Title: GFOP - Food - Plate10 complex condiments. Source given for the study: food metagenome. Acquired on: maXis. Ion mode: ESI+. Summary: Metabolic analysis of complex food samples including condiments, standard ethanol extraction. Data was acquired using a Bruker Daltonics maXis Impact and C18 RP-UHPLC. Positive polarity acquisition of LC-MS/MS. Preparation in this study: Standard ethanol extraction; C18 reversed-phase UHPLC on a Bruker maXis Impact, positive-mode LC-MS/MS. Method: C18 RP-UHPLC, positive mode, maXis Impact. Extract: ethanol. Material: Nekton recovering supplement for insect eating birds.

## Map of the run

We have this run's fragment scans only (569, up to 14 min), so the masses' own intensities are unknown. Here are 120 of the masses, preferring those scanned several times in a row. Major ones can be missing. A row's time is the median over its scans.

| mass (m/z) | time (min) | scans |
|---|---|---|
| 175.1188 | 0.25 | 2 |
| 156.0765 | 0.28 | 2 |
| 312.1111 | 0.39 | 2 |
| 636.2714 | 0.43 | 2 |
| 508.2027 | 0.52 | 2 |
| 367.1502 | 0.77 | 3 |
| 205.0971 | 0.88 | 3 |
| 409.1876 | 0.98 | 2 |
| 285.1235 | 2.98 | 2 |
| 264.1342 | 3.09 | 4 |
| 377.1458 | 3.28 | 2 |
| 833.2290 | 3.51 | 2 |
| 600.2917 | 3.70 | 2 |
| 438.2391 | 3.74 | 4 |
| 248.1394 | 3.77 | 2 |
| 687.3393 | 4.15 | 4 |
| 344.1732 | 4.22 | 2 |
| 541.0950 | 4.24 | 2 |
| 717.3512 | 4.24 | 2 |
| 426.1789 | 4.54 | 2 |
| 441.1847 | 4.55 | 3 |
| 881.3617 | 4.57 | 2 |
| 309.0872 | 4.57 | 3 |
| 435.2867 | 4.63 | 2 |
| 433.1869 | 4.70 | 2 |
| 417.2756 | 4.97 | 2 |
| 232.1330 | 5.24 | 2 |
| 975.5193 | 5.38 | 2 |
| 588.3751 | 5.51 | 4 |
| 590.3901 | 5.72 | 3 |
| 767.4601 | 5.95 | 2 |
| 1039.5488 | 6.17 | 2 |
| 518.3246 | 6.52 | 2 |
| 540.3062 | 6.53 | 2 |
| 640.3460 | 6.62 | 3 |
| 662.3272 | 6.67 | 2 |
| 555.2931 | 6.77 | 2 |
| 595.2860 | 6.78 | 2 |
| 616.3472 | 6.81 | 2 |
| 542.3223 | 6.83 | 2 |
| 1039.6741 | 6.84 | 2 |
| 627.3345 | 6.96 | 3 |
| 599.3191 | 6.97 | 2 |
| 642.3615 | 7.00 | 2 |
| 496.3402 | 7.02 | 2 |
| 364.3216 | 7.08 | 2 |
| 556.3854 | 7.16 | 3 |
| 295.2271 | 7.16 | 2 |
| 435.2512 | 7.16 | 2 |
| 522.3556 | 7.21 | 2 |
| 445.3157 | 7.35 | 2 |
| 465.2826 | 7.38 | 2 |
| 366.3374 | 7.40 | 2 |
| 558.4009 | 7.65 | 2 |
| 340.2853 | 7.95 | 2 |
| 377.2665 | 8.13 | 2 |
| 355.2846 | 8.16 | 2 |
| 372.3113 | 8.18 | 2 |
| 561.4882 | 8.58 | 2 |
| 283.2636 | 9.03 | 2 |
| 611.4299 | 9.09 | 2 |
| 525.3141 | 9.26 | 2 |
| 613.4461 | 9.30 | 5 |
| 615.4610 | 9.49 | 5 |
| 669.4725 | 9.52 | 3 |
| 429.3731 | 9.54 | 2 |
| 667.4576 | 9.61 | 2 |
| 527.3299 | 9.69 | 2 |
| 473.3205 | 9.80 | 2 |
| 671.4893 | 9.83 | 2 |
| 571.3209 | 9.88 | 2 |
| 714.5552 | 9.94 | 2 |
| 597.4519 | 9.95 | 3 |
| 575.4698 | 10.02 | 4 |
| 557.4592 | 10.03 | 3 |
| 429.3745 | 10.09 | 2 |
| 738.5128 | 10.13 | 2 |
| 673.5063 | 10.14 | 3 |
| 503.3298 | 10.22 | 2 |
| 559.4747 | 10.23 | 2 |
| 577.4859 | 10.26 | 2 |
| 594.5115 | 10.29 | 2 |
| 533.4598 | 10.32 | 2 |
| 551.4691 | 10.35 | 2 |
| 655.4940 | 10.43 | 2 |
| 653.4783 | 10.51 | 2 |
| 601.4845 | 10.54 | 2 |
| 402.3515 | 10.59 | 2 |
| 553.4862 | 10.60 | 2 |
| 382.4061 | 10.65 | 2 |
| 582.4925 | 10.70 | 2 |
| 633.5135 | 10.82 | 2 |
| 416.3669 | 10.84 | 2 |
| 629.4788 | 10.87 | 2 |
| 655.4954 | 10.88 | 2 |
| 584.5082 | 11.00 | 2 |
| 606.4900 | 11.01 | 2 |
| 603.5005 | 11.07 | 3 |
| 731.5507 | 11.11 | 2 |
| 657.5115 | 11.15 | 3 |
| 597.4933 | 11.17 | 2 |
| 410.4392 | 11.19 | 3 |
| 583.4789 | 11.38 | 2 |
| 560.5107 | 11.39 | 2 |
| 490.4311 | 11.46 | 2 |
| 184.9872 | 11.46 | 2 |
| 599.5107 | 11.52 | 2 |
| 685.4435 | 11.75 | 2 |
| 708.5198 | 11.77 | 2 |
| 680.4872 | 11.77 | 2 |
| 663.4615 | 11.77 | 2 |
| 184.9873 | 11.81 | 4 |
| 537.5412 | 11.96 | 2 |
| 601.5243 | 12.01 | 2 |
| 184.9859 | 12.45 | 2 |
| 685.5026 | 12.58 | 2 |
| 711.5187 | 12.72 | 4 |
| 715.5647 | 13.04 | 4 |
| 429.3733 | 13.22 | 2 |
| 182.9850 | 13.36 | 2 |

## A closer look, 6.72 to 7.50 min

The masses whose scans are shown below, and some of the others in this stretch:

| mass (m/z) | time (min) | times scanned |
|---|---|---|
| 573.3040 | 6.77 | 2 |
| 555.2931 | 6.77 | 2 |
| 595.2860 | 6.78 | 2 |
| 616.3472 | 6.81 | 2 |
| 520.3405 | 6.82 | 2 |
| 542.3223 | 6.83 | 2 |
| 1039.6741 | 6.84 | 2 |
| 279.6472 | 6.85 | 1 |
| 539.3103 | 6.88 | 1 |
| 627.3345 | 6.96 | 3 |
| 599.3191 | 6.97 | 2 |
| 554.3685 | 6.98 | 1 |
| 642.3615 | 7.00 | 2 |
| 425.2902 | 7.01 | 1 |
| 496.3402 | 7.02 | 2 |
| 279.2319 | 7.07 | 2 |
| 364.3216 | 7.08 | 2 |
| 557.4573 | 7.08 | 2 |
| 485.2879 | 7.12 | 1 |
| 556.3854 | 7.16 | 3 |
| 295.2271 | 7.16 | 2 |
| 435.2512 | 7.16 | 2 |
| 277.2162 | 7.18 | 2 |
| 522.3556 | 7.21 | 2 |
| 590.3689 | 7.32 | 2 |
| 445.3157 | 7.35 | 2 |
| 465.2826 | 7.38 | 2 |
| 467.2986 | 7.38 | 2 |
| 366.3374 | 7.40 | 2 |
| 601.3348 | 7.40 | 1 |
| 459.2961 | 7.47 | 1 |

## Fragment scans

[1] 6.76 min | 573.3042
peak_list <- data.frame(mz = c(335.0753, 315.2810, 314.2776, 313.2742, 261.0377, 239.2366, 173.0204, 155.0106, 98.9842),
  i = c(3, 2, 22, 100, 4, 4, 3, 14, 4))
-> Likely the lipid LPI 16:0 (C25H49O12P, [M+H]+). Confidence 0.90.
Fragment ions:
313.2742 = C19H37O3+
155.0106 = C3H8O5P+

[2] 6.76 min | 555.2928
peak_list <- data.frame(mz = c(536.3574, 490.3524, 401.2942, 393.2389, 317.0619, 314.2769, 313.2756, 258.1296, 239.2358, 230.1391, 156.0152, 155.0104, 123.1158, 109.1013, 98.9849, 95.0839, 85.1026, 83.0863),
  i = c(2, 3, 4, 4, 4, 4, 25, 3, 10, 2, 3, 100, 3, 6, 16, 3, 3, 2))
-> Likely the lipid LPI 16:0 (C25H49O12P, [M+H-H2O]+). Confidence 0.72.
Fragment ions:
317.0619 = C9H18O10P+
239.2358 = C16H31O+
155.0104 = C3H8O5P+
109.1013 = C8H13+
98.9849 = H4O4P+

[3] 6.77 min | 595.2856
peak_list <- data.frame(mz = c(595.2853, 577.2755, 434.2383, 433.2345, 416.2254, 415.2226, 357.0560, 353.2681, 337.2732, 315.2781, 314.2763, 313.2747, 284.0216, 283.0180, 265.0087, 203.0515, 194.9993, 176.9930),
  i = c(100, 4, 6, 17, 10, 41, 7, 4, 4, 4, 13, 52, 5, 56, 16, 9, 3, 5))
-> Comes out with scan 1, and the two masses fit one molecule, C25H49O12P, as [M+H]+ there and [M+Na]+ here. Likely the lipid LPI 16:0 (C25H49O12P, [M+Na]+). Confidence 0.82.
Fragment ions:
595.2853 = C25H49NaO12P+ (precursor)
577.2755 = C25H47NaO11P+ (H2O lost)
415.2226 = C19H37NaO6P+
337.2732 = C21H37O3+
313.2747 = C19H37O3+
283.0180 = C6H13NaO9P+
265.0087 = C6H11NaO8P+
203.0515 = C6H12NaO6+
176.9930 = C3H7NaO5P+

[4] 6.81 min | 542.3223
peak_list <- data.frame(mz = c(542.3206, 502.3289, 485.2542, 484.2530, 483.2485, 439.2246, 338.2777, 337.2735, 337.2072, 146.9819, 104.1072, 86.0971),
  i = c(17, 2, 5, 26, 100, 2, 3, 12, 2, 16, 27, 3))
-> Likely formula C26H50NO7P ([M+Na]+, ion C26H50NNaO7P+). Confidence 0.99.
Fragment ions:
483.2485 = C23H41NaO7P+ (C3H9N lost)
337.2735 = C21H37O3+
146.9819 = C2H5NaO4P+
104.1072 = C5H14NO+

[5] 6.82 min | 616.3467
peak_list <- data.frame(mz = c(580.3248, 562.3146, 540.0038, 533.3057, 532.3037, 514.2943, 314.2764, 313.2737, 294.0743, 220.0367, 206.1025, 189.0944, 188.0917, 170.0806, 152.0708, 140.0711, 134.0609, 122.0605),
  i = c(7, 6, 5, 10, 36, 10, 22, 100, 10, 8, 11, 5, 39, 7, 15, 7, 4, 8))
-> Likely formula C27H54NO12P ([M+H]+, ion C27H55NO12P+). Confidence 0.92.
Fragment ions:
580.3248 = C27H51NO10P+ (2 H2O lost)
562.3146 = C27H49NO9P+ (3 H2O lost)
532.3037 = C26H47NO8P+
514.2943 = C26H45NO7P+
313.2737 = C19H37O3+
294.0743 = C10H17NO7P+
220.0367 = C7H11NO5P+
206.1025 = C8H16NO5+
188.0917 = C8H14NO4+
170.0806 = C8H12NO3+
152.0708 = C8H10NO2+
140.0711 = C7H10NO2+
134.0609 = C8H8NO+
122.0605 = C7H8NO+
Possible structures for C27H54NO12P [M+H]+ (probability):
CCCCCCCCCCCCCCCC(=O)OCC(O)COP(=O)(O)OCCNCC1(O)OCC(O)C(O)C1O 41%
CCCCCCCCCCCCCCCC(=O)OC(CO)COP(=O)(O)OCCNCC1(O)OCC(O)C(O)C1O 13%
other 46%

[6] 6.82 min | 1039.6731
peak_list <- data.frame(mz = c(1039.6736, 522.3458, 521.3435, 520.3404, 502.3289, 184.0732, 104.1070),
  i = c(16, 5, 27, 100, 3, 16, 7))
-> Comes out with scan 4, and together they fit one molecule, C26H50NO7P, as [M+Na]+ there and [2M+H]+ here. The ion is then C52H101N2O14P2+.

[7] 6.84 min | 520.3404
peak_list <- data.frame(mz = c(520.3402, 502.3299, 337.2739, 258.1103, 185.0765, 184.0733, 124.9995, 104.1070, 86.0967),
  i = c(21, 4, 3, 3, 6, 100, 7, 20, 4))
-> Elutes with scan 4, and the two masses fit one molecule, C26H50NO7P, as [M+Na]+ there and [M+H]+ here. Lipid: LPC 18:2 (C26H50NO7P, [M+H]+).
Fragment ions:
520.3402 = C26H51NO7P+ (precursor)
502.3299 = C26H49NO6P+ (H2O lost)
184.0733 = C5H15NO4P+
124.9995 = C2H6O4P+
104.1070 = C5H14NO+

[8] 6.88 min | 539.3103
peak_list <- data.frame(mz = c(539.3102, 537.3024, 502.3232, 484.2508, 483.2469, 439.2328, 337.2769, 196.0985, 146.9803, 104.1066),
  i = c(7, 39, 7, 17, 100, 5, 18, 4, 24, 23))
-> Losses from the precursor: C4H8 to 483.2469. Small ions: 104.1066 C5H14NO+. Commonly read as 104.1066 (choline), though other structures fit.

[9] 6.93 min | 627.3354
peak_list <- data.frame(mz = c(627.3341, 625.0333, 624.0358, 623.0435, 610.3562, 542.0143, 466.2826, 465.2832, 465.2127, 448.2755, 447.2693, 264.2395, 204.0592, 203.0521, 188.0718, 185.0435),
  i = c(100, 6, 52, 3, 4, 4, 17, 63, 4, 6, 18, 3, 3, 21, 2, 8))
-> Likely formula C30H52O12 ([M+Na]+, ion C30H52NaO12+). Confidence 0.83.
Fragment ions:
627.3341 = C30H52NaO12+ (precursor)
465.2832 = C24H42NaO7+
447.2693 = C24H40NaO6+
203.0521 = C6H12NaO6+
185.0435 = C8H9O5+
Possible structures for C30H52O12 [M+Na]+ (probability):
CCCCCC=CCC=CCCCCCCCC(=O)OCC1(OC2OC(CO)C(O)C(O)C2O)OC(CO)C(O)C1O 18%
CCCCCC=CCC=CCCCCCCCC(=O)OC1C(O)C(CO)OC1(CO)OC1OC(CO)C(O)C(O)C1O 9%
CCCCCC=CCC=CCCCCCCCC(=O)OCC1OC(OC2(CO)OC(CO)C(O)C2O)C(O)C(O)C1O 9%
CCCCCC=CCC=CCCCCCCCC(=O)C1(O)C(O)C(CO)OC(OC2(CO)OC(CO)C(O)C2O)C1O 4%
other 60%

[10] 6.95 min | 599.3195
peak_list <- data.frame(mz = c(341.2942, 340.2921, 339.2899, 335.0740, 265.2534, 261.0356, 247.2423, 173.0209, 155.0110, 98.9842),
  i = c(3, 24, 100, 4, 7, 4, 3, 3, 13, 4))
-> Likely formula C27H51O12P ([M+H]+, ion C27H52O12P+). Confidence 0.99. Class: Glycerophospholipids.
Fragment ions:
339.2899 = C21H39O3+
265.2534 = C18H33O+
155.0110 = C3H8O5P+

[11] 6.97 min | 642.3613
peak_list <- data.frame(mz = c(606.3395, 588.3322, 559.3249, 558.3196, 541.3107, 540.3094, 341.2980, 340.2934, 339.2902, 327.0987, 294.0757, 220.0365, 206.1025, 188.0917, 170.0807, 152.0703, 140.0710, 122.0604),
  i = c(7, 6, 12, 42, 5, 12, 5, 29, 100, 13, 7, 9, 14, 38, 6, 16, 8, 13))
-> Small ions: 140.0710 C7H10NO2+, 122.0604 C7H8NO+.

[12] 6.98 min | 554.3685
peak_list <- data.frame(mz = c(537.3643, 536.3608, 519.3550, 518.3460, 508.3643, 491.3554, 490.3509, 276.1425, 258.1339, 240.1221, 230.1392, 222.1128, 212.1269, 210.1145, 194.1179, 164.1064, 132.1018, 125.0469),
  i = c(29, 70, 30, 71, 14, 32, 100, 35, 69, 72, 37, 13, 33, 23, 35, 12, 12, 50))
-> Best ion formula, uncertain: C30H52NO8+. Confidence 0.76.
Fragment ions:
536.3608 = C30H50NO7+ (H2O lost)
519.3550 = C30H49NO6+•
518.3460 = C30H48NO6+ (2 H2O lost)
508.3643 = C29H50NO6+ (CH2O2 lost)
490.3509 = C29H48NO5+ (CH2O2 + H2O lost)
276.1425 = C12H22NO6+
258.1339 = C12H20NO5+
240.1221 = C12H18NO4+
230.1392 = C11H20NO4+
222.1128 = C12H16NO3+
212.1269 = C11H18NO3+
194.1179 = C11H16NO2+
164.1064 = C10H14NO+
132.1018 = C6H14NO2+
125.0469 = C6H7NO2+•

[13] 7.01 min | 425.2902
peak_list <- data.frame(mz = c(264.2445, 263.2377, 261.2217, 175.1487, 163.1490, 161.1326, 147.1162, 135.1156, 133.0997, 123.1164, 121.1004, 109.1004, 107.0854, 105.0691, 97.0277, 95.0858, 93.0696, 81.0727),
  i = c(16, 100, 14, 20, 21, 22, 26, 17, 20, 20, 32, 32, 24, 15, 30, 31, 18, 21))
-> Ion formula C24H41O6+; adduct and structure open. Confidence 0.99.
Fragment ions:
263.2377 = C18H31O+
261.2217 = C18H29O+
175.1487 = C13H19+
163.1490 = C12H19+
161.1326 = C12H17+
147.1162 = C11H15+
123.1164 = C9H15+
121.1004 = C9H13+
109.1004 = C8H13+
107.0854 = C8H11+
105.0691 = C8H9+
97.0277 = C5H5O2+
95.0858 = C7H11+
93.0696 = C7H9+

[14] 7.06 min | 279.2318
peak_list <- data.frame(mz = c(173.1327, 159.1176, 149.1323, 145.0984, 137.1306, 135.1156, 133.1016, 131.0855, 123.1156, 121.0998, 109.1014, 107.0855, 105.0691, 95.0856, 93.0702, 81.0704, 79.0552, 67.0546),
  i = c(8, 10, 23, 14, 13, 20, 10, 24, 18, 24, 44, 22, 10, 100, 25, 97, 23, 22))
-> Ion formula C18H31O2+; adduct and structure open. Confidence 1.00.
Fragment ions:
149.1323 = C11H17+
133.1016 = C10H13+
131.0855 = C10H11+
109.1014 = C8H13+
107.0855 = C8H11+
105.0691 = C8H9+
95.0856 = C7H11+
93.0702 = C7H9+
81.0704 = C6H9+
79.0552 = C6H7+
67.0546 = C5H7+

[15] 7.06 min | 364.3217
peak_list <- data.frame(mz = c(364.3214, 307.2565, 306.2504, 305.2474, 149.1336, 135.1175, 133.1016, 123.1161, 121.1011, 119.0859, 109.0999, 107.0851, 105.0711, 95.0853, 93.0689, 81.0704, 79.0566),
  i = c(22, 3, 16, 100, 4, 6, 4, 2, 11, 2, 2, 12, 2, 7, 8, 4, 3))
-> Likely formula C23H42NO2 ([M]+, ion C23H42NO2+). Confidence 0.96.
Fragment ions:
364.3214 = C23H42NO2+ (precursor)
305.2474 = C20H33O2+ (C3H9N lost)
135.1175 = C10H15+
133.1016 = C10H13+
121.1011 = C9H13+
107.0851 = C8H11+
95.0853 = C7H11+
93.0689 = C7H9+

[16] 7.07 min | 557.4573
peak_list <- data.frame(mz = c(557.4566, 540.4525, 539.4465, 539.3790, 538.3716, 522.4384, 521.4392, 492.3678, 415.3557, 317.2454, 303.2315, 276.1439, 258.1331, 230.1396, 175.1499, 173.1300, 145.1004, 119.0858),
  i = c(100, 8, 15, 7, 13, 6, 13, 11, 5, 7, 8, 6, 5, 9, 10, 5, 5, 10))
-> Ion formula C36H61O4+; adduct and structure open.

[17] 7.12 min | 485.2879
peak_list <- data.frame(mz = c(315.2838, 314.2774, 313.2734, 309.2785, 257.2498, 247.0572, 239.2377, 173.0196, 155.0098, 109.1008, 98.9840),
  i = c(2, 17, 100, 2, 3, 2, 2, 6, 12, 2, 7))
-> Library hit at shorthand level: LPG 16:0 | C22H45O9P | [M+H]+. The spectrum gives chain length, not branching or attachment site.
Fragment ions:
313.2734 = C19H37O3+
247.0572 = C6H16O8P+
239.2377 = C16H31O+
155.0098 = C3H8O5P+
109.1008 = C8H13+

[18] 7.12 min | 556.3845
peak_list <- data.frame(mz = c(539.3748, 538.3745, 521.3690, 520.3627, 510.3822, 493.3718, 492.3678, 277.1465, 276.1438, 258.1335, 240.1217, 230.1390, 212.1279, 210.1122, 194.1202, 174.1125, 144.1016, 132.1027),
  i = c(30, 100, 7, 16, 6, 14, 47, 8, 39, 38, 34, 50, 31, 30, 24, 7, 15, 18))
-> Likely formula C30H53NO8 ([M+H]+, ion C30H54NO8+). Confidence 0.93.
Fragment ions:
538.3745 = C30H52NO7+ (H2O lost)
520.3627 = C30H50NO6+ (2 H2O lost)
492.3678 = C29H50NO5+ (CH2O2 + H2O lost)
276.1438 = C12H22NO6+
258.1335 = C12H20NO5+
240.1217 = C12H18NO4+
230.1390 = C11H20NO4+
212.1279 = C11H18NO3+
210.1122 = C11H16NO3+
174.1125 = C8H16NO3+
144.1016 = C7H14NO2+
132.1027 = C6H14NO2+

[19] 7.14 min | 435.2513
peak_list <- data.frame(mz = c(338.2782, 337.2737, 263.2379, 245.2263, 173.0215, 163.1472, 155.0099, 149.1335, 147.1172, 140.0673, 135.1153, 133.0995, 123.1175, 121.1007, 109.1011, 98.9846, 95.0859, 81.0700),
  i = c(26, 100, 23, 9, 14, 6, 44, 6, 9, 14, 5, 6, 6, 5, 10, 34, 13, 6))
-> A weak lead: LPA 18:2, C21H39O7P, [M+H]+. Confidence 0.58.
Fragment ions:
337.2737 = C21H37O3+ (H3PO4 lost)
263.2379 = C18H31O+
245.2263 = C18H29+
173.0215 = C3H10O6P+
163.1472 = C12H19+
155.0099 = C3H8O5P+
147.1172 = C11H15+
123.1175 = C9H15+
121.1007 = C9H13+
109.1011 = C8H13+
98.9846 = H4O4P+
95.0859 = C7H11+
81.0700 = C6H9+

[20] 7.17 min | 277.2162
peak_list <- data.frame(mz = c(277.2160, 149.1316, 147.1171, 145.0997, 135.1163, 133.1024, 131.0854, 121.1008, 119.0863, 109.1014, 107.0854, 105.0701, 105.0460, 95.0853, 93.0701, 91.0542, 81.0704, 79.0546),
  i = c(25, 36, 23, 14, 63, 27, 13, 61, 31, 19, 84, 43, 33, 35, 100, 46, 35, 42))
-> Ion formula C18H29O2+; adduct and structure open. Confidence 1.00.
Fragment ions:
277.2160 = C18H29O2+ (precursor)
149.1316 = C11H17+
147.1171 = C11H15+
135.1163 = C10H15+
131.0854 = C10H11+
121.1008 = C9H13+
119.0863 = C9H11+
109.1014 = C8H13+
107.0854 = C8H11+
105.0701 = C8H9+
95.0853 = C7H11+
93.0701 = C7H9+
91.0542 = C7H7+
81.0704 = C6H9+
79.0546 = C6H7+

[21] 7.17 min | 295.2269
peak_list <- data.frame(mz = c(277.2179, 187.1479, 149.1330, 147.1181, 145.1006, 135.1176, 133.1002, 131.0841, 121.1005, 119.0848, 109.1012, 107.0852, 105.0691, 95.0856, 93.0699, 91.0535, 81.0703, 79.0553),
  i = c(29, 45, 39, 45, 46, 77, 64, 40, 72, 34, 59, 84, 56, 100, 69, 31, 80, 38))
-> Ion formula C18H31O3+; adduct and structure open. Confidence 1.00.
Fragment ions:
149.1330 = C11H17+
145.1006 = C11H13+
135.1176 = C10H15+
133.1002 = C10H13+
121.1005 = C9H13+
119.0848 = C9H11+
109.1012 = C8H13+
107.0852 = C8H11+
105.0691 = C8H9+
95.0856 = C7H11+
93.0699 = C7H9+
91.0535 = C7H7+
81.0703 = C6H9+

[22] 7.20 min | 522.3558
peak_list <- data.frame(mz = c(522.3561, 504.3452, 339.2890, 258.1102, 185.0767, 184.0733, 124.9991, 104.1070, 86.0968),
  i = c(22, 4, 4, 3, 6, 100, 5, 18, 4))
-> [M+H]+ of LPC 18:1, C26H52NO7P (rule-based lipid annotation). Double-bond position and branching are not determined.
Fragment ions:
522.3561 = C26H53NO7P+ (precursor)
504.3452 = C26H51NO6P+ (H2O lost)
184.0733 = C5H15NO4P+
124.9991 = C2H6O4P+
104.1070 = C5H14NO+

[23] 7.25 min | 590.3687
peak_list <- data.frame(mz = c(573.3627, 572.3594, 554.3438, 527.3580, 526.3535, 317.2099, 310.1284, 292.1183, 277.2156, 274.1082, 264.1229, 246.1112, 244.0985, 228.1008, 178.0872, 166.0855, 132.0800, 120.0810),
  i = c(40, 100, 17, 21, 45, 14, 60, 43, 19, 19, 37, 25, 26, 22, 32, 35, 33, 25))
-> Best ion formula, uncertain: C33H52NO8+. Confidence 0.67.
Fragment ions:
572.3594 = C33H50NO7+ (H2O lost)
526.3535 = C32H48NO5+ (CH2O2 + H2O lost)
317.2099 = C20H29O3+
310.1284 = C15H20NO6+
292.1183 = C15H18NO5+
277.2156 = C18H29O2+
274.1082 = C15H16NO4+
264.1229 = C14H18NO4+
246.1112 = C14H16NO3+
228.1008 = C14H14NO2+
178.0872 = C10H12NO2+
166.0855 = C9H12NO2+
132.0800 = C9H10N+
120.0810 = C8H10N+

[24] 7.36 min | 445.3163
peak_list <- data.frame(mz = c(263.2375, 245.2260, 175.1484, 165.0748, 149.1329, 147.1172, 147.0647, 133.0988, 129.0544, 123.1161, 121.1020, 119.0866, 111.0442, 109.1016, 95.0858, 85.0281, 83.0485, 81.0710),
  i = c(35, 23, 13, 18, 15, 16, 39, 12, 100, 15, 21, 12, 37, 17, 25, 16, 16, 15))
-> Likely formula C24H44O7 ([M+H]+, ion C24H45O7+). Confidence 0.88.
Fragment ions:
263.2375 = C18H31O+
175.1484 = C13H19+
165.0748 = C6H13O5+
149.1329 = C11H17+
147.1172 = C11H15+
147.0647 = C6H11O4+
129.0544 = C6H9O3+
123.1161 = C9H15+
121.1020 = C9H13+
111.0442 = C6H7O2+
109.1016 = C8H13+
95.0858 = C7H11+
85.0281 = C4H5O2+
83.0485 = C5H7O+

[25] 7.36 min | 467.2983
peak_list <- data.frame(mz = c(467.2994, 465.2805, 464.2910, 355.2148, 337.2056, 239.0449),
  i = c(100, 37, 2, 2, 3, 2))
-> Appears at about the same time as scan 24, and the two masses fit one molecule, C24H44O7, as [M+H]+ there and [M+Na]+ here. So this ion is probably C24H44NaO7+.

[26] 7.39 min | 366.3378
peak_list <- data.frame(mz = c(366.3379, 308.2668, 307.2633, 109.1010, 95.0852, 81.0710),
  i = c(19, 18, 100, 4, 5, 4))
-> Likely formula C23H44NO2 ([M]+, ion C23H44NO2+). Confidence 0.91.
Fragment ions:
366.3379 = C23H44NO2+ (precursor)
307.2633 = C20H35O2+ (C3H9N lost)
95.0852 = C7H11+

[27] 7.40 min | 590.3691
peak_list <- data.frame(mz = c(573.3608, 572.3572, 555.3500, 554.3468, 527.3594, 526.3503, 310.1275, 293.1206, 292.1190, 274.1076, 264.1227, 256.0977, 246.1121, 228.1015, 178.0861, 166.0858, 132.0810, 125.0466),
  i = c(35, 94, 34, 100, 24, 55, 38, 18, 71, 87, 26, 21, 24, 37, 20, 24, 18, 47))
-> Best ion formula, uncertain: C33H52NO8+. Confidence 0.67.
Fragment ions:
572.3572 = C33H50NO7+ (H2O lost)
554.3468 = C33H48NO6+ (2 H2O lost)
310.1275 = C15H20NO6+
292.1190 = C15H18NO5+
274.1076 = C15H16NO4+
264.1227 = C14H18NO4+
256.0977 = C15H14NO3+
246.1121 = C14H16NO3+
228.1015 = C14H14NO2+
178.0861 = C10H12NO2+
166.0858 = C9H12NO2+
132.0810 = C9H10N+
125.0466 = C6H7NO2+•

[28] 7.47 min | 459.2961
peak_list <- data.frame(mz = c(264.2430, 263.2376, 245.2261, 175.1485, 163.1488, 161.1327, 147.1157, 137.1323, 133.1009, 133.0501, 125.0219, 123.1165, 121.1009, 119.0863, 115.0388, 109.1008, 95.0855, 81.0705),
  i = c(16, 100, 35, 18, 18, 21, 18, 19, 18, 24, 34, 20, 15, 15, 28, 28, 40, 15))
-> Tentative formulas, best first: C24H43O8+, score 0.59. The first would be C24H42O8 as [M+H]+. Assuming C24H43O8+: assigned product ions: 263.2376 C18H31O+, 245.2261 C18H29+, 175.1485 C13H19+, 163.1488 C12H19+, 161.1327 C12H17+, 137.1323 C10H17+, 133.1009 C10H13+, 133.0501 C5H9O4+, 123.1165 C9H15+, 121.1009 C9H13+, 119.0863 C9H11+, 115.0388 C5H7O3+, 109.1008 C8H13+, 95.0855 C7H11+, 81.0705 C6H9+.

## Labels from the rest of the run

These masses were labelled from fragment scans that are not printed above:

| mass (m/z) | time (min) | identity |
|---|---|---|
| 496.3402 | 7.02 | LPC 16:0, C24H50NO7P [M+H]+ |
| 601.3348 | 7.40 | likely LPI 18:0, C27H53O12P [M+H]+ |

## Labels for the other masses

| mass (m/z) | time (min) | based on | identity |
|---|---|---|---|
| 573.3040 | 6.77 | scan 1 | likely LPI 16:0, C25H49O12P [M+H]+ |
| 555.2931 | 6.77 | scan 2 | likely LPI 16:0, C25H49O12P [M+H-H2O]+ |
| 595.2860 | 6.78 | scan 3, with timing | probably [M+Na]+ of the molecule that gives 573.3040 (likely LPI 16:0) |
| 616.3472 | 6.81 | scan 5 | probably C27H54NO12P [M+H]+ |
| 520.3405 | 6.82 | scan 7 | LPC 18:2, C26H50NO7P [M+H]+ |
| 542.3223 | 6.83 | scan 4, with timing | probably [M+Na]+ of the molecule that gives 520.3405 (LPC 18:2) |
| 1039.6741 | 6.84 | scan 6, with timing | probably [2M+H]+ of the molecule that gives 520.3405 (LPC 18:2) |
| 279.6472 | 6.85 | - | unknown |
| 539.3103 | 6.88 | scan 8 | unknown |
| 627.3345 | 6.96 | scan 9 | probably C30H52O12 [M+Na]+ |
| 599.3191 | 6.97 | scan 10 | probably C27H51O12P [M+H]+ |
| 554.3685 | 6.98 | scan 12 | tentatively C30H52NO8+ |
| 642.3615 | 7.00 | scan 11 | unknown |
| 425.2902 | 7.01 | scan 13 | C24H41O6+ |
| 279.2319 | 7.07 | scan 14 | C18H31O2+ |
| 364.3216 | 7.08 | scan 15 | probably C23H42NO2 [M]+ |
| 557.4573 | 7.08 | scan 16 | probably C36H61O4+ |
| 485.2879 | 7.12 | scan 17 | putatively LPG 16:0, C22H45O9P [M+H]+ |
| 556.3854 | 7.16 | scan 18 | probably C30H53NO8 [M+H]+ |
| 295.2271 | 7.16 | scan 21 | C18H31O3+ |
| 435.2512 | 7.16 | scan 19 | tentatively LPA 18:2, C21H39O7P [M+H]+ |
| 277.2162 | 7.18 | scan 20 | C18H29O2+ |
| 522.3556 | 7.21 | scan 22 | LPC 18:1, C26H52NO7P [M+H]+ |
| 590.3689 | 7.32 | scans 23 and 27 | tentatively C33H52NO8+ |
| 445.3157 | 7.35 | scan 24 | probably C24H44O7 [M+H]+ |
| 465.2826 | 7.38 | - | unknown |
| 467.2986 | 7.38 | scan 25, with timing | probably [M+Na]+ of the molecule that gives 445.3157 (C24H44O7) |
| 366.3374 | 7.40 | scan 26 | probably C23H44NO2 [M]+ |
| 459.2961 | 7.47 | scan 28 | unknown |

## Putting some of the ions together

- At 6.77 min, 2 masses probably come from one molecule, likely LPI 16:0 (C25H49O12P): 573.3040 [M+H]+ and 595.2860 [M+Na]+.
- At 6.82 min, 3 masses probably come from one molecule, LPC 18:2 (C26H50NO7P): 520.3405 [M+H]+, 542.3223 [M+Na]+ and 1039.6741 [2M+H]+.
- At 7.35 min, 2 masses probably come from one molecule, C24H44O7: 445.3157 [M+H]+ and 467.2986 [M+Na]+.